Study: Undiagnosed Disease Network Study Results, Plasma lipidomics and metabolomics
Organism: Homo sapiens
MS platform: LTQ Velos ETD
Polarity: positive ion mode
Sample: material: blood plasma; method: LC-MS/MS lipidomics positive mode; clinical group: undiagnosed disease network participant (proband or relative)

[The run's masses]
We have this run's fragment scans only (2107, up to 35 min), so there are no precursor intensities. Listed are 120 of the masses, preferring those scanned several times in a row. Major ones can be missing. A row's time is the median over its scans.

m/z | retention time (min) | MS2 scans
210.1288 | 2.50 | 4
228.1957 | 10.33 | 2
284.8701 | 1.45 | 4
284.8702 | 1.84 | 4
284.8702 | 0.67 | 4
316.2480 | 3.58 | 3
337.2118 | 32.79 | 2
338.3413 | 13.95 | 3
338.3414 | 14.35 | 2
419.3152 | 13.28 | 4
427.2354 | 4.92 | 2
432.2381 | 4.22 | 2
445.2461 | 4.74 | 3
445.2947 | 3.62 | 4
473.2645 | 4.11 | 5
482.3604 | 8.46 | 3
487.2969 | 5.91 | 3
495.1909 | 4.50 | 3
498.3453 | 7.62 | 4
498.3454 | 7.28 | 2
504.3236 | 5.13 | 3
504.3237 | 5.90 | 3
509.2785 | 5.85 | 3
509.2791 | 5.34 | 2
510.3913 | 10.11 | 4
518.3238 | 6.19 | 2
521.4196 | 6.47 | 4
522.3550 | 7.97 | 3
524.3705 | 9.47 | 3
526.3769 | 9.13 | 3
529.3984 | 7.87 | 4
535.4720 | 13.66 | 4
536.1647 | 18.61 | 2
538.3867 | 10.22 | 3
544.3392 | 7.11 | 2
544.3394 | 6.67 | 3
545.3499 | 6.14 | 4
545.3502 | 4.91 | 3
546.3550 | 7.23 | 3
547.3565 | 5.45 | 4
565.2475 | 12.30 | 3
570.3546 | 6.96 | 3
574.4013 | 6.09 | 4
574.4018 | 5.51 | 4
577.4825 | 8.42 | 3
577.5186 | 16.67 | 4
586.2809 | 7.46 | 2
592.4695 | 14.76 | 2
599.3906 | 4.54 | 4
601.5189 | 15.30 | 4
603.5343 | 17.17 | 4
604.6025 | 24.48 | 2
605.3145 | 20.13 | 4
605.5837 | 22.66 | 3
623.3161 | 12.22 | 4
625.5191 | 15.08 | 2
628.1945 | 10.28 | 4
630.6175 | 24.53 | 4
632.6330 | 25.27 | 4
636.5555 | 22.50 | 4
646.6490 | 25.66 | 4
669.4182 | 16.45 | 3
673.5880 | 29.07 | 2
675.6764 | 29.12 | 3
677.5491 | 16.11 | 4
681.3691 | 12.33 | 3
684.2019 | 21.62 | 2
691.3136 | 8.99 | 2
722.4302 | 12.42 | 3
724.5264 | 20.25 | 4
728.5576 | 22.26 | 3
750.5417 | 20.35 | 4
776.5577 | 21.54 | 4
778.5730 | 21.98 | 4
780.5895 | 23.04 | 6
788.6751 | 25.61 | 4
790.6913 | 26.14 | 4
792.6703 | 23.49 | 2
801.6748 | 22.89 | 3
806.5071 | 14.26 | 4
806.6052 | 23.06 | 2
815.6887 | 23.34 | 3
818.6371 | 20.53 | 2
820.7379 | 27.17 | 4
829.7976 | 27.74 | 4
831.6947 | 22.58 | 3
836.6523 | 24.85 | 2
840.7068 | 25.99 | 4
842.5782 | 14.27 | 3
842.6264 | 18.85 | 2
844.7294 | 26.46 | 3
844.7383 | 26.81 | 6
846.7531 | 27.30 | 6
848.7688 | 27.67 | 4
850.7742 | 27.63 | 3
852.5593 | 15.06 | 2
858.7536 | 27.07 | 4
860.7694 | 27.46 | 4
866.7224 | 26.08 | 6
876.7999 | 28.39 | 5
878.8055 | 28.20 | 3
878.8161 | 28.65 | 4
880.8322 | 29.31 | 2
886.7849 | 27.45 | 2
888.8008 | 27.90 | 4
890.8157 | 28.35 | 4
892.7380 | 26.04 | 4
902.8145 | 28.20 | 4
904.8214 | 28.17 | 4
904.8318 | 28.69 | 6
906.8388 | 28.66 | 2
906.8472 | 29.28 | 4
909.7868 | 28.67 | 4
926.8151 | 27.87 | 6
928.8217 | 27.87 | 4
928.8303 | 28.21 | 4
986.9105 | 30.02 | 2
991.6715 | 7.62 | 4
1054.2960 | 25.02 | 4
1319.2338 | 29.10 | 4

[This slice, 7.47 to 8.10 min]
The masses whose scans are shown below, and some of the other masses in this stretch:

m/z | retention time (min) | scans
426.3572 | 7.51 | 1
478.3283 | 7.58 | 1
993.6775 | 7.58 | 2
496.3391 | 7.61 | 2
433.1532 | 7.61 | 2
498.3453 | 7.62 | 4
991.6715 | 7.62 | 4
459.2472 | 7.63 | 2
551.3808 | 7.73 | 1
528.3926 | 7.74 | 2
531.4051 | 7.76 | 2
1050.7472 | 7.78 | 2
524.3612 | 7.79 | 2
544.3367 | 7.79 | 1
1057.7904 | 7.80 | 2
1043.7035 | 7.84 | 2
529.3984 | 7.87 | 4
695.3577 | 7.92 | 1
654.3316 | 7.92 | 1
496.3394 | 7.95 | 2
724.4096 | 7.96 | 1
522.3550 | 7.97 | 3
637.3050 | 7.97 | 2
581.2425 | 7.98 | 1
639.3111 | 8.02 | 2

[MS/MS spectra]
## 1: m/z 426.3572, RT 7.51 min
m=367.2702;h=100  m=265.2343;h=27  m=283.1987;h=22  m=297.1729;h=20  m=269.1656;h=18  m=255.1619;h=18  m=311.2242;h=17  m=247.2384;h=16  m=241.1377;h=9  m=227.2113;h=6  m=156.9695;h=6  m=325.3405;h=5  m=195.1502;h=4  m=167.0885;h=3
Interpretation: Ion formula probably C25H48NO4+. This scan alone may not settle the call.

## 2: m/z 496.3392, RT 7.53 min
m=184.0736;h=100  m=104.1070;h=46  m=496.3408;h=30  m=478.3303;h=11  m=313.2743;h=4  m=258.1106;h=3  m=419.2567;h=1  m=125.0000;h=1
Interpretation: Lipid: LPC 16:0 (C24H50NO7P, [M+H]+). Branching and the place of the chain on the backbone are not determined.
Fragment ions: 104.1070 C5H14NO+; 184.0736 C5H15NO4P+; 478.3303 C24H49NO6P+ loss of H2O; 496.3408 C24H51NO7P+ precursor

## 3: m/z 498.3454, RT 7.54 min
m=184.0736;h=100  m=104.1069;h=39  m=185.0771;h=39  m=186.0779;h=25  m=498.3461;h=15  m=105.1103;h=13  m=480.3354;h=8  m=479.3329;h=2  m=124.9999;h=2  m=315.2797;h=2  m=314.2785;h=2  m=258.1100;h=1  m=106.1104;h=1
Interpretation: Ion formula probably C24H51NO7P+. Likely class: Glycerophospholipids. The selected precursor is its M+2 isotope peak.

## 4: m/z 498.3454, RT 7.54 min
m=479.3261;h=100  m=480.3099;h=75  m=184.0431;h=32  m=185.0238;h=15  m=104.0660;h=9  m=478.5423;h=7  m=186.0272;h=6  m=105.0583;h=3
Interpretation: Ion formula probably C24H51NO7P+. The selected precursor is its M+2 isotope peak.

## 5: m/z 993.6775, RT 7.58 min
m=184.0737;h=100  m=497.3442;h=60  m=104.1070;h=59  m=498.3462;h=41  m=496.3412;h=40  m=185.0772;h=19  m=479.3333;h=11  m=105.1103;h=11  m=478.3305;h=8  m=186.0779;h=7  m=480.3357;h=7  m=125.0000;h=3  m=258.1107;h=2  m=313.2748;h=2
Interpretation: Ion formula probably C48H101N2O14P2+. The selected precursor is its M+2 isotope peak.

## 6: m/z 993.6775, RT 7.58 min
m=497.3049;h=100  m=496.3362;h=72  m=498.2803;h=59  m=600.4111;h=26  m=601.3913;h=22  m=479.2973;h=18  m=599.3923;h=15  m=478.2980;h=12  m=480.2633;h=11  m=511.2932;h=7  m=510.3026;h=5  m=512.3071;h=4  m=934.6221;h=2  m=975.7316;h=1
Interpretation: Ion formula probably C48H101N2O14P2+. The selected precursor is its M+2 isotope peak.

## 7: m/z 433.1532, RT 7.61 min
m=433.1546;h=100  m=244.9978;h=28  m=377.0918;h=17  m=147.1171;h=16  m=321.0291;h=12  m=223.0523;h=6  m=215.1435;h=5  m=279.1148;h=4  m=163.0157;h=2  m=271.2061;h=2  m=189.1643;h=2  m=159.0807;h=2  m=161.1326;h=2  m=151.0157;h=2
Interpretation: Neutral losses: C4H8 to 377.0918. By mass alone: 161.1326 C12H17+, 147.1171 C11H15+. Ranked ion formulas (unconfirmed): C19H31O7P2+, score 0.30.

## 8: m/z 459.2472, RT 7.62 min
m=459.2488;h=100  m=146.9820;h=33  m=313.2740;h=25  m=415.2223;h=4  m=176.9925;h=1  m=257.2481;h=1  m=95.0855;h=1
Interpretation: [M+Na]+ of C21H41O7P; a weak lead is C=COP(=O)(O)OCC(O)COC(=O)CCCCCCCCCCCCCCC or something close to it. Likely class: Glycerophospholipids.
Ranked candidates for C21H41O7P [M+Na]+: C=COP(=O)(O)OCC(O)COC(=O)CCCCCCCCCCCCCCC 25%; CCCCCCCCCCCCCCCC(=O)OCC(O)COP1(=O)OCCO1 (in silico) 10%; other 65%
Fragment ions: 146.9820 C2H5NaO4P+; 313.2740 C19H37O3+; 415.2223 C19H37NaO6P+ loss of C2H4O; 459.2488 C21H41NaO7P+ precursor

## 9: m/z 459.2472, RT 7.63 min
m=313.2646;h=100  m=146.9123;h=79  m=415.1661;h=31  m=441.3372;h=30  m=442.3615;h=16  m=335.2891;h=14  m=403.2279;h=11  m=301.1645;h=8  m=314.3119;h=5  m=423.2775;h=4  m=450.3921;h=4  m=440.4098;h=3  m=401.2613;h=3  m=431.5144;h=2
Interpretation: Ion formula probably C21H41NaO7P+. This scan alone may not settle the call.

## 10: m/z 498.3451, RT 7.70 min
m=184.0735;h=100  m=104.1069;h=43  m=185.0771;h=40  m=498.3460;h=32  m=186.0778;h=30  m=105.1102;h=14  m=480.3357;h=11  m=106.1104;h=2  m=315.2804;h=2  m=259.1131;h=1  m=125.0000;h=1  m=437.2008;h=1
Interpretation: Ion formula probably C24H51NO7P+. The selected precursor is its M+2 isotope peak.

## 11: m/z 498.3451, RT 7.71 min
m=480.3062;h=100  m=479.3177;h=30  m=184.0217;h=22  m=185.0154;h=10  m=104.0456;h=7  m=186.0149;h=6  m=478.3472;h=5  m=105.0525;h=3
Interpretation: Ion formula probably C24H51NO7P+. The selected precursor is its M+2 isotope peak.

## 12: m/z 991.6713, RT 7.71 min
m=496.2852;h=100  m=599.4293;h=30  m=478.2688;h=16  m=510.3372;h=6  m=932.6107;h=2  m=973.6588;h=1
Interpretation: Comes out with scan 2, and the two masses fit one molecule, C24H50NO7P, as [M+H]+ there and [2M+H]+ here. So this ion is probably C48H101N2O14P2+.
Fragment ions: 478.2688 C19H46NO8P2+; 496.2852 C33H38NO3+; 510.3372 C35H44NO2+; 599.4293 C30H64O9P+

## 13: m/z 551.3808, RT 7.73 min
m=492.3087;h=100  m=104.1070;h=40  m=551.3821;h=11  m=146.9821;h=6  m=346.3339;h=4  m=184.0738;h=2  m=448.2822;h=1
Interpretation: Neutral losses: C3H9N to 492.3087. By mass alone: 104.1070 C5H14NO+. Often a marker: 104.1070 (choline); isomers are possible.

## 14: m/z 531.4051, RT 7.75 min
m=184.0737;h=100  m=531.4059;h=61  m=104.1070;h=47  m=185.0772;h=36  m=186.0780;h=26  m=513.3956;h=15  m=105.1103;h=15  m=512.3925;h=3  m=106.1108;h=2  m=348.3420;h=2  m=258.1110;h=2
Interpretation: Neutral losses: H2O to 513.3956. By mass alone: 104.1070 C5H14NO+. Often a marker: 104.1070 (choline); isomers are possible.

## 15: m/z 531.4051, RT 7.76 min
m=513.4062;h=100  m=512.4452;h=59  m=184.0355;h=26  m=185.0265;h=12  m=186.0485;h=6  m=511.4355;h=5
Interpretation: Ion formula probably C33H55O5+. This scan alone may not settle the call. Some main peaks are unassigned, so the spectrum may be mixed.

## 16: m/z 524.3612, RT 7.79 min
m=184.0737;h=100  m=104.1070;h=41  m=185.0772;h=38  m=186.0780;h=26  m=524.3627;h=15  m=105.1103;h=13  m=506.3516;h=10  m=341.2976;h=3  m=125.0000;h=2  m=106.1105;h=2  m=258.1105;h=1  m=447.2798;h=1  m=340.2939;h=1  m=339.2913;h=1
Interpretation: The ion is C26H53NO7P+. Likely class: Glycerophospholipids. The selected precursor is its M+2 isotope peak.

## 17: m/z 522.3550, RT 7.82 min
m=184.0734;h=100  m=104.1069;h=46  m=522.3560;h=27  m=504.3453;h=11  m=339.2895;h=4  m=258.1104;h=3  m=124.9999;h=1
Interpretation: Lipid: LPC 18:1 (C26H52NO7P, [M+H]+).
Fragment ions: 104.1069 C5H14NO+; 184.0734 C5H15NO4P+; 504.3453 C26H51NO6P+ loss of H2O; 522.3560 C26H53NO7P+ precursor

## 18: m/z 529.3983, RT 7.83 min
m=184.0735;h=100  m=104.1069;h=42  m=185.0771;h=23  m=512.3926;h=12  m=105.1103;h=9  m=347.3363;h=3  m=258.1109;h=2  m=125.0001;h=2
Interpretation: By mass alone: 104.1069 C5H14NO+. Often a marker: 104.1069 (choline); isomers are possible. Ranked ion formulas (unconfirmed): C25H58N2O7P+, score 0.09.

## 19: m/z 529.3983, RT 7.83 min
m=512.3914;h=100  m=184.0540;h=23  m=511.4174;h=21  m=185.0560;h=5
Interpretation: Ion formula probably C32H53N2O4+. This scan alone may not settle the call. Some main peaks are unassigned, so the spectrum may be mixed.

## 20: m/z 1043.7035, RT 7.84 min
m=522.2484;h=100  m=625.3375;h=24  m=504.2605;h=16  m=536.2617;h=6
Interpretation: The ion is C52H105N2O14P2+. This scan alone may not settle the call. Some main peaks are unassigned, so the spectrum may be mixed.

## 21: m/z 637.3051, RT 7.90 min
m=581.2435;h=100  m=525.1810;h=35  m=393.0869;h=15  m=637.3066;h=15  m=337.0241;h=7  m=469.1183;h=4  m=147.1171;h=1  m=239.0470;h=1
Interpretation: Ion formula probably C33H51O8P2+. This ion alone may not settle the call.
Fragment ions: 337.0241 C11H15O8P2+; 393.0869 C15H23O8P2+; 525.1810 C25H35O8P2+; 581.2435 C29H43O8P2+ loss of C4H8; 637.3066 C33H51O8P2+ precursor

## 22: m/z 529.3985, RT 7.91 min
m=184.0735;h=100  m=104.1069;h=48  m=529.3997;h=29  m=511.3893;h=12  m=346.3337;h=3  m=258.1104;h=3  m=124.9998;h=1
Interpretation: Neutral losses: H2O to 511.3893. Ranked ion formulas (unconfirmed): C32H53N2O4+, score 0.77. If right, neutral C32H52N2O4, [M+H]+. Assuming C32H53N2O4+: peaks explained: 511.3893 C32H51N2O3+, 104.1069 C5H14NO+.

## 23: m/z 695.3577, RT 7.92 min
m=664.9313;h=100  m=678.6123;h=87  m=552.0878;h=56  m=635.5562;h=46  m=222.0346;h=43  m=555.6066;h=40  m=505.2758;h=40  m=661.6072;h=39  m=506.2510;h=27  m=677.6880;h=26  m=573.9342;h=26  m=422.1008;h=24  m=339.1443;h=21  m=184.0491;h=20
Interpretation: Ion formula probably C35H57N2O8P2+. This ion alone may not settle the call. Some main peaks are unassigned, so the spectrum may be mixed.

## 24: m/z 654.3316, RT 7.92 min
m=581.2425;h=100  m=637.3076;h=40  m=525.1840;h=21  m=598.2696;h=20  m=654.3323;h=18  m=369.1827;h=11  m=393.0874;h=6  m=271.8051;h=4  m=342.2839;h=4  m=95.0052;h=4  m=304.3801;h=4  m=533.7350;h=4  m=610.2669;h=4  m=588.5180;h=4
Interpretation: Ion formula probably C33H54NO8P2+.
Ranked candidates for C33H50O8P2 [M+NH4]+: CC(C)(C)c1ccc(OP2(=O)OCC3(CO2)COP(=O)(Oc2ccc(C(C)(C)C)cc2C(C)(C)C)OC3)c(C(C)(C)C)c1 33%; other 67%
Fragment ions: 369.1827 C19H30O5P+; 393.0874 C15H23O8P2+; 581.2425 C29H43O8P2+ loss of C4H11N; 598.2696 C29H46NO8P2+ loss of C4H8; 637.3076 C33H51O8P2+ loss of NH3; 654.3323 C33H54NO8P2+ precursor

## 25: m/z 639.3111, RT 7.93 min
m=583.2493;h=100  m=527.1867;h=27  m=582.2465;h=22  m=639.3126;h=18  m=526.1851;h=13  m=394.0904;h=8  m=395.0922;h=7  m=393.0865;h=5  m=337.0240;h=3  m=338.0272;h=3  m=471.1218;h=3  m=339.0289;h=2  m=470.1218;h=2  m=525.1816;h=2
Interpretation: Neutral losses: C4H8 to 583.2493. Ranked ion formulas (unconfirmed): C31H47N2O12+, score 0.08.

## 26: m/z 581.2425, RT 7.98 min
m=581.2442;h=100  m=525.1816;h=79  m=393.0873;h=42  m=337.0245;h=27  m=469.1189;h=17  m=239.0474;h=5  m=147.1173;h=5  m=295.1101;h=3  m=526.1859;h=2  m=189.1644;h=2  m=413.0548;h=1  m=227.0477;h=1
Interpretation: Neutral losses: C4H8 to 525.1816. By mass alone: 147.1173 C11H15+. Ranked ion formulas (unconfirmed): C29H43O8P2+, score 0.16.

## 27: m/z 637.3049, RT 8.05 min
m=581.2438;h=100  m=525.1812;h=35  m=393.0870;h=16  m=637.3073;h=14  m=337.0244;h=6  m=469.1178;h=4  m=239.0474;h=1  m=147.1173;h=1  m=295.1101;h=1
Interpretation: Ion formula probably C33H51O8P2+. This ion alone may not settle the call.
Fragment ions: 337.0244 C11H15O8P2+; 393.0870 C15H23O8P2+; 525.1812 C25H35O8P2+; 581.2438 C29H43O8P2+ loss of C4H8; 637.3073 C33H51O8P2+ precursor

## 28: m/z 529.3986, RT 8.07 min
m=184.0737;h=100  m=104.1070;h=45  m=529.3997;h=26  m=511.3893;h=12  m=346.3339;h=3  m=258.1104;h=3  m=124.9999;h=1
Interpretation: Neutral losses: H2O to 511.3893. Ranked ion formulas (unconfirmed): C32H53N2O4+, score 0.83. If right, neutral C32H52N2O4, [M+H]+. Assuming C32H53N2O4+: assigned product ions: 511.3893 C32H51N2O3+, 104.1070 C5H14NO+.

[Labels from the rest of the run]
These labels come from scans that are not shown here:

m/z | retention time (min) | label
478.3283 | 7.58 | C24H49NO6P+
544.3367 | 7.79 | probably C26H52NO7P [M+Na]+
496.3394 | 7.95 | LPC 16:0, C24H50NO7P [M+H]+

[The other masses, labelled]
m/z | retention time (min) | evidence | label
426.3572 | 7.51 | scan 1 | tentatively C25H48NO4+
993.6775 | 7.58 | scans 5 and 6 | perhaps an isotope peak of C48H101N2O14P2+
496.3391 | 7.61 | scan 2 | LPC 16:0, C24H50NO7P [M+H]+
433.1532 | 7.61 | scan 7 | not assigned
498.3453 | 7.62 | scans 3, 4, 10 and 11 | perhaps an isotope peak of C24H51NO7P+
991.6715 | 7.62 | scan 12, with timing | probably [2M+H]+ of the molecule that gives 496.3391 (LPC 16:0)
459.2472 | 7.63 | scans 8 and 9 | tentatively C=COP(=O)(O)OCC(O)COC(=O)CCCCCCCCCCCCCCC or an isomer, C21H41O7P [M+Na]+
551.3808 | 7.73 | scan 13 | not assigned
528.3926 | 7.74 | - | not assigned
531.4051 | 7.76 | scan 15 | tentatively C33H55O5+ (the spectrum may be mixed)
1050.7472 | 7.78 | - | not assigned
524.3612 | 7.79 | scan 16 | perhaps an isotope peak of C26H53NO7P+
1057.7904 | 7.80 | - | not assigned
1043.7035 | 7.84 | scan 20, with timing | probably [2M+H]+ of the molecule that gives 544.3367 (C26H52NO7P)
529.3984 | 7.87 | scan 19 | tentatively C32H53N2O4+ (the spectrum may be mixed)
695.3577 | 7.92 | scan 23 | tentatively C35H57N2O8P2+ (the spectrum may be mixed)
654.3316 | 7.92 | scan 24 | tentatively C33H54NO8P2+
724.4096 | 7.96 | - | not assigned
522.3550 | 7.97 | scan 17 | LPC 18:1, C26H52NO7P [M+H]+
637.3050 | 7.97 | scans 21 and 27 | tentatively C33H51O8P2+
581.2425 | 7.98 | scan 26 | not assigned
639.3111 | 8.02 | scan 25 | not assigned

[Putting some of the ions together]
- At 7.61 min, 2 masses probably come from one molecule, LPC 16:0 (C24H50NO7P): 496.3391 [M+H]+ and 991.6715 [2M+H]+.
- At 7.79 min, 2 masses probably come from one molecule, C26H52NO7P: 544.3367 [M+Na]+ and 1043.7035 [2M+H]+.